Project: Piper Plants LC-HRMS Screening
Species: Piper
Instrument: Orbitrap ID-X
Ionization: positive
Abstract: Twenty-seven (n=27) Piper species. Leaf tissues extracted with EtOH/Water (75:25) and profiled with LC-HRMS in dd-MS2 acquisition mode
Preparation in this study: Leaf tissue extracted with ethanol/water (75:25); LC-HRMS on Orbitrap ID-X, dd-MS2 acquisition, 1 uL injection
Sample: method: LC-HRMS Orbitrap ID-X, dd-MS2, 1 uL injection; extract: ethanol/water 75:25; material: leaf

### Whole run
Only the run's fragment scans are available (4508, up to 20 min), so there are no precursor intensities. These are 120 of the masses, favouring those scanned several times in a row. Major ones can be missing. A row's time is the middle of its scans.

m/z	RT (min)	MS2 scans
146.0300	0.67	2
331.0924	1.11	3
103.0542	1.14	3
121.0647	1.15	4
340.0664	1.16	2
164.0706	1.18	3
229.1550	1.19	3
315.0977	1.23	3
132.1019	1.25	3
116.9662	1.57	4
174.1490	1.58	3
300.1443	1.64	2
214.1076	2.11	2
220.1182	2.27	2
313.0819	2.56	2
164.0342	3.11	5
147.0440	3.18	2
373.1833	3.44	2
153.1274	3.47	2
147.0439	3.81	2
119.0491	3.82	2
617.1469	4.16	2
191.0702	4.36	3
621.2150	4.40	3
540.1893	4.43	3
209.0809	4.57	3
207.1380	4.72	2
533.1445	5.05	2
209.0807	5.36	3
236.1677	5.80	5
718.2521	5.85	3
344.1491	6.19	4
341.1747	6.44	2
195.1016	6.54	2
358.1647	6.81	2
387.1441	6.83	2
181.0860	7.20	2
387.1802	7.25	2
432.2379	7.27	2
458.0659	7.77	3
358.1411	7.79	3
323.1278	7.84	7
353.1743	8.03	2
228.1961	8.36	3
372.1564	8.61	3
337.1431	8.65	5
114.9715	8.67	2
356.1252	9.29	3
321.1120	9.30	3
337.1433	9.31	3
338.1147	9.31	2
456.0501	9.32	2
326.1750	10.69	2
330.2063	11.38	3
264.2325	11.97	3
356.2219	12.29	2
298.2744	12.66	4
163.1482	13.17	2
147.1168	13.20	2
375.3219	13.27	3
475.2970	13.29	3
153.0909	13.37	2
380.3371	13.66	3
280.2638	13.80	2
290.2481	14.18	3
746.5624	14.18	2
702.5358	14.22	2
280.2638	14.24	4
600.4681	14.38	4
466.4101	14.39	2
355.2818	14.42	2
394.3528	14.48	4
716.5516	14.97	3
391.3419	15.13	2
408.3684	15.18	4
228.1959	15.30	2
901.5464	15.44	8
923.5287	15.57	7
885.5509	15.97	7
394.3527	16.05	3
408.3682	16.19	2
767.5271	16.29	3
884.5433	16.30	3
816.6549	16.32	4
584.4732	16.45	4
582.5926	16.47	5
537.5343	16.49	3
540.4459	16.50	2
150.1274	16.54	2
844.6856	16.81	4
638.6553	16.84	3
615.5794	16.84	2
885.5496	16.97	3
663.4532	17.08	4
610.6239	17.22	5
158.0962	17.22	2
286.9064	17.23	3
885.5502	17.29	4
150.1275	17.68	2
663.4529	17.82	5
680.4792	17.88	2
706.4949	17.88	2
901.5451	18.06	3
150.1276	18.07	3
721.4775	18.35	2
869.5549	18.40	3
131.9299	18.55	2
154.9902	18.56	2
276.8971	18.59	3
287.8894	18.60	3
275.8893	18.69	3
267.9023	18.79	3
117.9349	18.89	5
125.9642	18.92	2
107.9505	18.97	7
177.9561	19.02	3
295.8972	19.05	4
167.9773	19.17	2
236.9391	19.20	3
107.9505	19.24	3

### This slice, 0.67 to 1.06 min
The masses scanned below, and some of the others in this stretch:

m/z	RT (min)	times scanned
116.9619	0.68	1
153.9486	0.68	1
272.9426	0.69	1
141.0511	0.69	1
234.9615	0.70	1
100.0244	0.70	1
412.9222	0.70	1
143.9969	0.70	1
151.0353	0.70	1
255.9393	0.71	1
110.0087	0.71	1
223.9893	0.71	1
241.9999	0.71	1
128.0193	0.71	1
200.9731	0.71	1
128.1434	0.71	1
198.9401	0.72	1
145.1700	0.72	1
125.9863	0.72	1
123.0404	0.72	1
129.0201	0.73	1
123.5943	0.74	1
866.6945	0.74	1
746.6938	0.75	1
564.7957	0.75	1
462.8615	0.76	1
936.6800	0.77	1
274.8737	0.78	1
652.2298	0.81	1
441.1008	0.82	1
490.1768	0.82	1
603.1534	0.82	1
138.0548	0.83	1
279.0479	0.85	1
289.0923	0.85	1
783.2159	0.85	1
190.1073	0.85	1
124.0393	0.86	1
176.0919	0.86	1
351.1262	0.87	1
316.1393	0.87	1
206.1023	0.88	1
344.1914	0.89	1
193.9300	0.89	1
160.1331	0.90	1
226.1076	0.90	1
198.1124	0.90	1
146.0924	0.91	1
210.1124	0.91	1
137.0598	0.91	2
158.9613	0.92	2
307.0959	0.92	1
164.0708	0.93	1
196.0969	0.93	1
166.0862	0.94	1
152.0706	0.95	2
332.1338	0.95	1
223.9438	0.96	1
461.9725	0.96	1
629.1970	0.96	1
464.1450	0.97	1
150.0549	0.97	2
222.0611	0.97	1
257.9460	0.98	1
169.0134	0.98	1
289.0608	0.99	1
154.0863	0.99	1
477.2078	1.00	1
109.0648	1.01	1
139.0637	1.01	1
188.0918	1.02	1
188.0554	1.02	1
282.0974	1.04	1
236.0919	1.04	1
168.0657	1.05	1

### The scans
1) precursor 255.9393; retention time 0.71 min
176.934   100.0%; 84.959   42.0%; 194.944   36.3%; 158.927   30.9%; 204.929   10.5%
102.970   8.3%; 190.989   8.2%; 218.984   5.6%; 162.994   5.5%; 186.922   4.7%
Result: Likely inorganic or metal-containing ion. Estimated probability 0.80.

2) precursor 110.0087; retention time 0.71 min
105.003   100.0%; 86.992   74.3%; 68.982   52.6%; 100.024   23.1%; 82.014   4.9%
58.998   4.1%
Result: Reads as magnesium adduct ion (MgC3H4NO2+). Estimated probability 0.97.

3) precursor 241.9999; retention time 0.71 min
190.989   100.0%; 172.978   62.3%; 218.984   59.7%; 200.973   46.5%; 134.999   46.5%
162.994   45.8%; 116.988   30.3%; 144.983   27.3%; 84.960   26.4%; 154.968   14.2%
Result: Tentative composition C13H5ClNO2+. Another ion of the same compound would help confirm this.

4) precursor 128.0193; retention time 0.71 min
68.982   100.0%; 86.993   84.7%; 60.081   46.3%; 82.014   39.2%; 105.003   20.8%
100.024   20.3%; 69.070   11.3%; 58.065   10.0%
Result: Reads as magnesium adduct ion (MgC3H6NO3+). Estimated probability 0.82.

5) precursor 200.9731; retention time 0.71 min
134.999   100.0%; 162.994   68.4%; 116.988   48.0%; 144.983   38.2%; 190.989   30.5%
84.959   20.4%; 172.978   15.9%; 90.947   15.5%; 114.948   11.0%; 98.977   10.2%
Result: Tentative composition C11H2ClO2+. Some main peaks are unassigned, so the spectrum may be mixed.

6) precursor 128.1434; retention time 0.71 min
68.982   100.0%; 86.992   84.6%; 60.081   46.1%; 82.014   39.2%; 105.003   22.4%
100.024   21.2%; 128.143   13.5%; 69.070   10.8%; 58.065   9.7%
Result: Ion formula C8H18N+; adduct and structure open. Some main peaks are unassigned, so the spectrum may be mixed.

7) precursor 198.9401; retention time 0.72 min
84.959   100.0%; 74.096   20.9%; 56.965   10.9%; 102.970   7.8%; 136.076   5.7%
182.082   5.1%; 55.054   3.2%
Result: No confident match or formula.

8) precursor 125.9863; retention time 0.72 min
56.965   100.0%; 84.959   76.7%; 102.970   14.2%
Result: Likely inorganic or metal-containing ion. Estimated probability 0.80.

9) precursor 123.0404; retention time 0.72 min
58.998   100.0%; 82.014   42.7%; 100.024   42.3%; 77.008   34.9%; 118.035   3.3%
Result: Reads as magnesium adduct ion (MgC4H7N2O+). Estimated probability 0.57.

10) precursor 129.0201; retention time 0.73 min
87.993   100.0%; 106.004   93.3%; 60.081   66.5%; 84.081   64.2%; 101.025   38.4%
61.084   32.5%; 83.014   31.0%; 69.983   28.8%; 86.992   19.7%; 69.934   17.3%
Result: Neutral losses: CO to 101.025, CH2O2 to 83.014.

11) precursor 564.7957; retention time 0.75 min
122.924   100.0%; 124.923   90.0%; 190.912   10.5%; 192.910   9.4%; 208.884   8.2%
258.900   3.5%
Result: Likely inorganic or metal-containing ion. Estimated probability 0.65.

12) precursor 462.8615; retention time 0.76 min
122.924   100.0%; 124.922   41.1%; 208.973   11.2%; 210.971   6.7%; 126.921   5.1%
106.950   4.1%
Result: Likely inorganic or metal-containing ion. Estimated probability 0.65.

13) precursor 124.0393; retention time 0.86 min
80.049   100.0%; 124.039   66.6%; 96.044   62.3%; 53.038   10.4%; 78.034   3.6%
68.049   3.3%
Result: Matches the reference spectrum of nicotinic acid. Formula C6H5NO2, ion [M+H]+, structure O=C(O)c1cccnc1. The spectrum does not separate it from Isonicotinic acid (O=C(O)c1ccncc1).
Peak assignments:
  124.039: precursor
  96.044: C5H6NO+ loss of CO
  80.049: C5H6N+ loss of CO2
  78.034: C5H4N+ loss of CH2O2
  68.049: C4H6N+ loss of C2O2
  53.038: C4H5+ loss of C2HNO2

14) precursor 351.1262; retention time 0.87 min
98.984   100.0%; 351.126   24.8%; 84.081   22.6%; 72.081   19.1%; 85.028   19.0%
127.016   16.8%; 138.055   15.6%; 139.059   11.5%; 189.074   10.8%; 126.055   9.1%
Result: Neutral losses: C6H10O5 to 189.074. Fragments with one fitting formula: 138.055 C7H8NO2+, 126.055 C6H8NO2+, 85.028 C4H5O2+, 84.081 C5H10N+, 72.081 C4H10N+. Often a marker: 84.081 (lysine or pipecolate immonium); isomers are possible.

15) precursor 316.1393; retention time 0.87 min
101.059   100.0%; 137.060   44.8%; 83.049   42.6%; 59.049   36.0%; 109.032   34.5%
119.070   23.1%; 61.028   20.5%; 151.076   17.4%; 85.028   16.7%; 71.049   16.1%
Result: Tentative composition C14H22NO7+. Estimated probability 0.70.
Peak assignments:
  151.076: C9H11O2+ loss of C5H11NO5
  137.060: C8H9O2+ loss of C6H13NO5
  119.070: C5H11O3+ loss of C9H11NO4
  101.059: C5H9O2+
  85.028: C4H5O2+
  83.049: C5H7O+
  71.049: C4H7O+
  61.028: C2H5O2+
  59.049: C3H7O+

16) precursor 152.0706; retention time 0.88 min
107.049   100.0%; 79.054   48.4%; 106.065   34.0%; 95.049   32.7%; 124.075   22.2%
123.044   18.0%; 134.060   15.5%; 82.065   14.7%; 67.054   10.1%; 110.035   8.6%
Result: Ion formula C8H10NO2+; adduct and structure open. Estimated probability 1.00.
Peak assignments:
  134.060: C8H8NO+ loss of H2O
  124.075: C7H10NO+ loss of CO
  123.044: C7H7O2+ loss of CH3N
  107.049: C7H7O+ loss of CH3NO
  106.065: C7H8N+ loss of CH2O2
  95.049: C6H7O+ loss of C2H3NO
  82.065: C5H8N+ loss of C3H2O2
  79.054: C6H7+ loss of C2H3NO2
  67.054: C5H7+ loss of C3H3NO2

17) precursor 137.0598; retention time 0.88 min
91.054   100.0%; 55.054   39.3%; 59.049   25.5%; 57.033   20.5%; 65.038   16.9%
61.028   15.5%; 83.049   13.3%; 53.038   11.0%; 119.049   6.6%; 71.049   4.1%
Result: Ion formula C8H9O2+; adduct and structure open. A better scan would help confirm this. Estimated probability 0.98.
Peak assignments:
  119.049: C8H7O+ loss of H2O
  91.054: C7H7+ loss of CH2O2
  83.049: C5H7O+ loss of C3H2O
  71.049: C4H7O+ loss of C4H2O
  65.038: C5H5+ loss of C3H4O2
  61.028: C2H5O2+ loss of C6H4
  57.033: C3H5O+ loss of C5H4O
  55.054: C4H7+ loss of C4H2O2
  53.038: C4H5+ loss of C4H4O2

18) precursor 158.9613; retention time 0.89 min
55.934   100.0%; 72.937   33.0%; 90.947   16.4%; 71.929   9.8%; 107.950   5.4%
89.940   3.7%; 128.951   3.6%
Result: Likely salt cluster ion. Estimated probability 0.80.

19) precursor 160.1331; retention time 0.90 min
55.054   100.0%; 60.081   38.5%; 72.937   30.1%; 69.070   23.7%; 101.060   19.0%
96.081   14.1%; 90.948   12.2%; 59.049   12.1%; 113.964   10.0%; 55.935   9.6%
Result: Ion formula C8H18NO2+; adduct and structure open. Estimated probability 1.00.
Peak assignments:
  101.060: C5H9O2+ loss of C3H9N
  96.081: C6H10N+
  69.070: C5H9+ loss of C3H9NO2
  60.081: C3H10N+ loss of C5H8O2
  59.049: C3H7O+ loss of C5H11NO
  55.054: C4H7+ loss of C4H11NO2

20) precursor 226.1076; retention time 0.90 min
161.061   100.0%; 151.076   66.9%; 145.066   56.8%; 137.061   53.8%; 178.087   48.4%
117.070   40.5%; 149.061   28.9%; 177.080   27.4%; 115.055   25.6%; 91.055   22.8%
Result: Tentative composition C11H16NO4+. This spectrum alone may not be enough to confirm it.

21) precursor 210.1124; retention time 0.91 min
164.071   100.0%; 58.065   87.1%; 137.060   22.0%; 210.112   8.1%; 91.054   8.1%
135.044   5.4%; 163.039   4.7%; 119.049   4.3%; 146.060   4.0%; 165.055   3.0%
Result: Ion formula C11H16NO3+; adduct and structure open. Estimated probability 1.00.
Peak assignments:
  210.112: precursor
  164.071: C9H10NO2+ loss of C2H6O
  137.060: C8H9O2+ loss of C3H7NO
  135.044: C8H7O2+ loss of C3H9NO
  119.049: C8H7O+ loss of C3H9NO2
  91.054: C7H7+ loss of C4H9NO3
  58.065: C3H8N+ loss of C8H8O3

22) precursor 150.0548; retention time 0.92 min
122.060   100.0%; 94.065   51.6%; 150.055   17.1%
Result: Ion formula C8H8NO2+; adduct and structure open. Estimated probability 1.00.
Peak assignments:
  150.055: precursor
  122.060: C7H8NO+ loss of CO
  94.065: C6H8N+ loss of C2O2

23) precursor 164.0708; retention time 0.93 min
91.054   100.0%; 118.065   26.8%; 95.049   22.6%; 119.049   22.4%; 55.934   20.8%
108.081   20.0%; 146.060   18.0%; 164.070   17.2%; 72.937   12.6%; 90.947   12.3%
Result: Ion formula C9H10NO2+; adduct and structure open. Estimated probability 1.00.
Peak assignments:
  164.070: precursor
  146.060: C9H8NO+ loss of H2O
  119.049: C8H7O+ loss of CH3NO
  118.065: C8H8N+ loss of CH2O2
  108.081: C7H10N+ loss of C2O2
  95.049: C6H7O+ loss of C3H3NO
  91.054: C7H7+ loss of C2H3NO2

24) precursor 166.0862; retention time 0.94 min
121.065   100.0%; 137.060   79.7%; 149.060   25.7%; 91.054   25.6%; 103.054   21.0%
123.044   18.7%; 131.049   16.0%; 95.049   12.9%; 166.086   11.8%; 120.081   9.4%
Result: Ion formula C9H12NO2+; adduct and structure open. Estimated probability 1.00.
Peak assignments:
  166.086: precursor
  149.060: C9H9O2+ loss of NH3
  137.060: C8H9O2+ loss of CH3N
  131.049: C9H7O+ loss of H2O + NH3
  123.044: C7H7O2+ loss of C2H5N
  121.065: C8H9O+ loss of CH3NO
  120.081: C8H10N+ loss of CH2O2
  103.054: C8H7+ loss of CH5NO2
  95.049: C6H7O+ loss of C3H5NO
  91.054: C7H7+ loss of C2H5NO2

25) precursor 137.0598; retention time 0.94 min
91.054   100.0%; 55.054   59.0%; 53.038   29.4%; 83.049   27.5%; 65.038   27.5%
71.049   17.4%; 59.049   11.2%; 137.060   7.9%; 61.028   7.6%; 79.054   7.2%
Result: Ion formula C8H9O2+; adduct and structure open. Possibly formed in the source. Estimated probability 1.00.
Peak assignments:
  137.060: precursor
  91.054: C7H7+ loss of CH2O2
  83.049: C5H7O+ loss of C3H2O
  79.054: C6H7+ loss of C2H2O2
  71.049: C4H7O+ loss of C4H2O
  65.038: C5H5+ loss of C3H4O2
  61.028: C2H5O2+ loss of C6H4
  55.054: C4H7+ loss of C4H2O2
  53.038: C4H5+ loss of C4H4O2

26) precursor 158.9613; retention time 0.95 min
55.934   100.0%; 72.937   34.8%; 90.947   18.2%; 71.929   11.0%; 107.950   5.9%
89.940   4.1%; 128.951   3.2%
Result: Likely salt cluster ion. Estimated probability 0.80.

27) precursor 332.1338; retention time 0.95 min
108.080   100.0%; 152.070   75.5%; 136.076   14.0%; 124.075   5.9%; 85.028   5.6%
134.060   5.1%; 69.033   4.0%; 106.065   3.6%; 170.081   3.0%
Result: Ion formula C14H22NO8+; adduct and structure open. Estimated probability 1.00. Likely class: Pyridines and derivatives.
Peak assignments:
  152.070: C8H10NO2+ loss of C6H12O6
  136.076: C8H10NO+ loss of C6H12O7
  134.060: C8H8NO+ loss of C6H14O7
  124.075: C7H10NO+
  108.080: C7H10N+
  85.028: C4H5O2+

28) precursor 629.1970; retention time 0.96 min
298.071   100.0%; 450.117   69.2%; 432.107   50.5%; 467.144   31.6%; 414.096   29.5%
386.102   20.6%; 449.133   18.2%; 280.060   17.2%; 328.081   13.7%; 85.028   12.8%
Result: Neutral losses: C6H10O5 to 467.144, C6H12O6 to 449.133. Fragments with one fitting formula: 85.028 C4H5O2+.

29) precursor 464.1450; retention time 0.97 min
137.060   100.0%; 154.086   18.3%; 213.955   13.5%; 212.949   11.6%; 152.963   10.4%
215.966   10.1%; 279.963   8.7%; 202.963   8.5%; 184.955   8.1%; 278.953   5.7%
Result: Fragments with one fitting formula: 154.086 C8H12NO2+, 137.060 C8H9O2+.

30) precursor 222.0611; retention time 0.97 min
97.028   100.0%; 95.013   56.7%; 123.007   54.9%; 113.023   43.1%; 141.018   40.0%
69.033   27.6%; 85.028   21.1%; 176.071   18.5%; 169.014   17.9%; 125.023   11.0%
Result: Likely formula C7H8O7 ([M+NH4]+, ion C7H12NO7+). Estimated probability 0.98.
Peak assignments:
  169.014: C7H5O5+ loss of 2 H2O + NH3
  141.018: C6H5O4+
  125.023: C6H5O3+
  113.023: C5H5O3+ loss of C2H7NO4
  97.028: C5H5O2+ loss of C2H7NO5
  95.013: C5H3O2+
  85.028: C4H5O2+ loss of C3H7NO5
  69.033: C4H5O+ loss of C3H7NO6

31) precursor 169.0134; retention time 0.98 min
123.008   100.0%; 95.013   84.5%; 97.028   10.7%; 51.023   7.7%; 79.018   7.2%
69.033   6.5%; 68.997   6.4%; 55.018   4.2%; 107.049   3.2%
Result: Comes out with scan 30, and the two masses fit one molecule, C7H8O7, as [M+NH4]+ there and [M+H-2H2O]+ here. The ion is then C7H5O5+.
Peak assignments:
  97.028: C5H5O2+ loss of C2O3
  95.013: C5H3O2+ loss of C2H2O3
  79.018: C5H3O+ loss of C2H2O4
  69.033: C4H5O+ loss of C3O4
  68.997: C3HO2+ loss of C4H4O3
  55.018: C3H3O+ loss of C4H2O4
  51.023: C4H3+ loss of C3H2O5

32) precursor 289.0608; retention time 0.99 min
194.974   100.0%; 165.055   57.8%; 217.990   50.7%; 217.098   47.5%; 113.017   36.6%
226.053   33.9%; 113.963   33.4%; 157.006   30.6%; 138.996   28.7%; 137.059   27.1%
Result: Unknown.

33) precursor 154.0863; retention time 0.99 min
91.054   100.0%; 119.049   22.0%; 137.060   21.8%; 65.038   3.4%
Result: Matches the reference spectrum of Dopamine. Formula C8H11NO2, ion [M+H]+, structure NCCc1ccc(O)c(O)c1.
Peak assignments:
  137.060: C8H9O2+ loss of NH3
  119.049: C8H7O+ loss of H2O + NH3
  91.054: C7H7+ benzyl/tropylium
  65.038: C5H5+ loss of C3H7NO2

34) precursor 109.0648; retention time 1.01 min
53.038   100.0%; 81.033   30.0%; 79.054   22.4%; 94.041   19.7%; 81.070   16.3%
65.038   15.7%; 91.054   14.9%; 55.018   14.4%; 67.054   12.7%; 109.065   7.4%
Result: Likely formula C7H8O ([M+H]+, ion C7H9O+). Estimated probability 0.86.
Peak assignments:
  109.065: precursor
  94.041: C6H6O+•
  91.054: C7H7+ loss of H2O
  81.070: C6H9+ loss of CO
  81.033: C5H5O+ loss of C2H4
  79.054: C6H7+ loss of CH2O
  67.054: C5H7+ loss of C2H2O
  65.038: C5H5+ loss of C2H4O
  55.018: C3H3O+ loss of C4H6
  53.038: C4H5+ loss of C3H4O

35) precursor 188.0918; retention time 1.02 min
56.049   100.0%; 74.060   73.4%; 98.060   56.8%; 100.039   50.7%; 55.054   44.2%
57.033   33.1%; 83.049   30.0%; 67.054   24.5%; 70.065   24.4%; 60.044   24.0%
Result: Ion formula C8H14NO4+; adduct and structure open. Estimated probability 1.00.
Peak assignments:
  100.039: C4H6NO2+ loss of C4H8O2
  98.060: C5H8NO+ loss of C3H6O3
  83.049: C5H7O+ loss of C3H7NO3
  74.060: C3H8NO+ loss of C5H6O3
  70.065: C4H8N+ loss of C4H6O4
  67.054: C5H7+ loss of C3H7NO4
  60.044: C2H6NO+ loss of C6H8O3
  57.033: C3H5O+ loss of C5H9NO3
  56.049: C3H6N+ loss of C5H8O4
  55.054: C4H7+ loss of C4H7NO4

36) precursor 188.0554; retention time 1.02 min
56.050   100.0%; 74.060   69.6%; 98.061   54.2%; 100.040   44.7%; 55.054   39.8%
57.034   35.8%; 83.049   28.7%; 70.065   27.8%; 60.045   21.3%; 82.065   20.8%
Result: Ion formula C7H10NO5+; adduct and structure open. Estimated probability 0.99.
Peak assignments:
  100.040: C4H6NO2+ loss of C3H4O3
  98.061: C5H8NO+ loss of C2H2O4
  83.049: C5H7O+ loss of C2H3NO4
  82.065: C5H8N+ loss of C2H2O5
  74.060: C3H8NO+ loss of C4H2O4
  70.065: C4H8N+ loss of C3H2O5
  60.045: C2H6NO+ loss of C5H4O4
  57.034: C3H5O+ loss of C4H5NO4
  56.050: C3H6N+ loss of C4H4O5
  55.054: C4H7+ loss of C3H3NO5
Chance of each structure:
  CC(O)C(NC(=O)CC(=O)O)C(=O)O as [M+H-H2O]+ (in silico) 13%
  Macpca, O=C(O)CC(=O)NC1(C(=O)O)CC1 as [M+H]+ 3%
  not listed 84%

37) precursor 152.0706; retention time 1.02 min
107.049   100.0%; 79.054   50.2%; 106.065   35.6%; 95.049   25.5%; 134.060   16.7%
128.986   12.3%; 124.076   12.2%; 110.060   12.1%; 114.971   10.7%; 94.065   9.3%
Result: Ion formula C8H10NO2+; adduct and structure open. Estimated probability 1.00.
Peak assignments:
  134.060: C8H8NO+ loss of H2O
  124.076: C7H10NO+ loss of CO
  110.060: C6H8NO+ loss of C2H2O
  107.049: C7H7O+ loss of CH3NO
  106.065: C7H8N+ loss of CH2O2
  95.049: C6H7O+ loss of C2H3NO
  94.065: C6H8N+ loss of C2H2O2
  79.054: C6H7+ loss of C2H3NO2

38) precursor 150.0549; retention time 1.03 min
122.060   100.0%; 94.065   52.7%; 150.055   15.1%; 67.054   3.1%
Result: Ion formula C8H8NO2+; adduct and structure open. Estimated probability 1.00. Likely class: Pyridines and derivatives.
Peak assignments:
  150.055: precursor
  122.060: C7H8NO+ loss of CO
  94.065: C6H8N+ loss of C2O2

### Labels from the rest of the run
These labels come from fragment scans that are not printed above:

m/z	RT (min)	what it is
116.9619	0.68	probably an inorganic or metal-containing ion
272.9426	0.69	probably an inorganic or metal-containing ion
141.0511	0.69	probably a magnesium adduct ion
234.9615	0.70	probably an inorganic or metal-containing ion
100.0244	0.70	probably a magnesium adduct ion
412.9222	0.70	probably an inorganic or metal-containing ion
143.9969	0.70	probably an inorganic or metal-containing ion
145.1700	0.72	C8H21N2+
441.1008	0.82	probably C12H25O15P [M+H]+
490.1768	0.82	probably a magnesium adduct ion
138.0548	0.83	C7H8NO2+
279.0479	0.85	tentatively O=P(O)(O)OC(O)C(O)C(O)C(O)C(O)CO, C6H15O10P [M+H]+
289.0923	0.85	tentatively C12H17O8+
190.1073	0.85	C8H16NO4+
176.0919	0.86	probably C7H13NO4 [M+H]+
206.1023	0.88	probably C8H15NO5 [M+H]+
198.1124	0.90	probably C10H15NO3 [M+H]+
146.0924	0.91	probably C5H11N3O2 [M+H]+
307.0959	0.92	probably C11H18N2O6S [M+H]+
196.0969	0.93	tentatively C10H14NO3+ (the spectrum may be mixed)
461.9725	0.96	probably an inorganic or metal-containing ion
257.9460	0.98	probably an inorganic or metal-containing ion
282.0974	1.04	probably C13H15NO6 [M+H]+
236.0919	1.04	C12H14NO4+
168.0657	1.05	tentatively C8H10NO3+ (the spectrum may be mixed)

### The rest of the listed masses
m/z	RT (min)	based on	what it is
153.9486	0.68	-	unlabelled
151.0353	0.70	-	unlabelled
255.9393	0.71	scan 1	probably an inorganic or metal-containing ion
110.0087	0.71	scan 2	probably a magnesium adduct ion
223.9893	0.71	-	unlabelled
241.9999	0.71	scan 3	tentatively C13H5ClNO2+
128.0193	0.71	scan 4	probably a magnesium adduct ion
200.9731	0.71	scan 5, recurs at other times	tentatively C11H2ClO2+ (the spectrum may be mixed) (perhaps background, or a peak's tail)
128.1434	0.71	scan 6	probably C8H18N+ (the spectrum may be mixed)
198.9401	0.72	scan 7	unlabelled
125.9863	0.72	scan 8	probably an inorganic or metal-containing ion
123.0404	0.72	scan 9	probably a magnesium adduct ion
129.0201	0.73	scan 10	unlabelled
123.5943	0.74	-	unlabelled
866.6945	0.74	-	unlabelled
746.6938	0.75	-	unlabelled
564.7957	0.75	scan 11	probably an inorganic or metal-containing ion
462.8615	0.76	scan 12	probably an inorganic or metal-containing ion
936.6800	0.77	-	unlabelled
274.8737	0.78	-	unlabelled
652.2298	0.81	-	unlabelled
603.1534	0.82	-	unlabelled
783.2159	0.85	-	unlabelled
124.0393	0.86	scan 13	putatively nicotinic acid or an isomer, C6H5NO2 [M+H]+
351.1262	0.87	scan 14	unlabelled
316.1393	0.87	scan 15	tentatively C14H22NO7+
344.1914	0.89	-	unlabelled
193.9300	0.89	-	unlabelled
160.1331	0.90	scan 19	C8H18NO2+
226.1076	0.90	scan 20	tentatively C11H16NO4+
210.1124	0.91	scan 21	C11H16NO3+
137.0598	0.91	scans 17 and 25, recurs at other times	probably C8H9O2+ (perhaps background, or a peak's tail)
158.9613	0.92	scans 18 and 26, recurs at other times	probably a salt cluster ion (perhaps background, or a peak's tail)
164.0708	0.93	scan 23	C9H10NO2+
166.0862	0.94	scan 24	C9H12NO2+
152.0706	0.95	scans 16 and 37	C8H10NO2+
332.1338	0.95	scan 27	C14H22NO8+
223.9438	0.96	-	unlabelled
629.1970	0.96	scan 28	unlabelled
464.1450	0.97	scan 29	unlabelled
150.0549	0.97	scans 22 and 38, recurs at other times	C8H8NO2+ (perhaps background, or a peak's tail)
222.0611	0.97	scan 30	probably C7H8O7 [M+NH4]+
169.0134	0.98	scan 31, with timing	probably [M+H-2H2O]+ of the molecule that gives 222.0611 (C7H8O7)
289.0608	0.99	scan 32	unlabelled
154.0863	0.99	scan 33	putatively Dopamine, C8H11NO2 [M+H]+
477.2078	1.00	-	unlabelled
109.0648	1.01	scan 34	probably C7H8O [M+H]+
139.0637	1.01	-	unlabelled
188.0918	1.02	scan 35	C8H14NO4+
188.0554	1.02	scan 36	C7H10NO5+

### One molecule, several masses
- At 0.97 min, 2 masses probably come from one molecule, C7H8O7: 222.0611 [M+NH4]+ and 169.0134 [M+H-2H2O]+.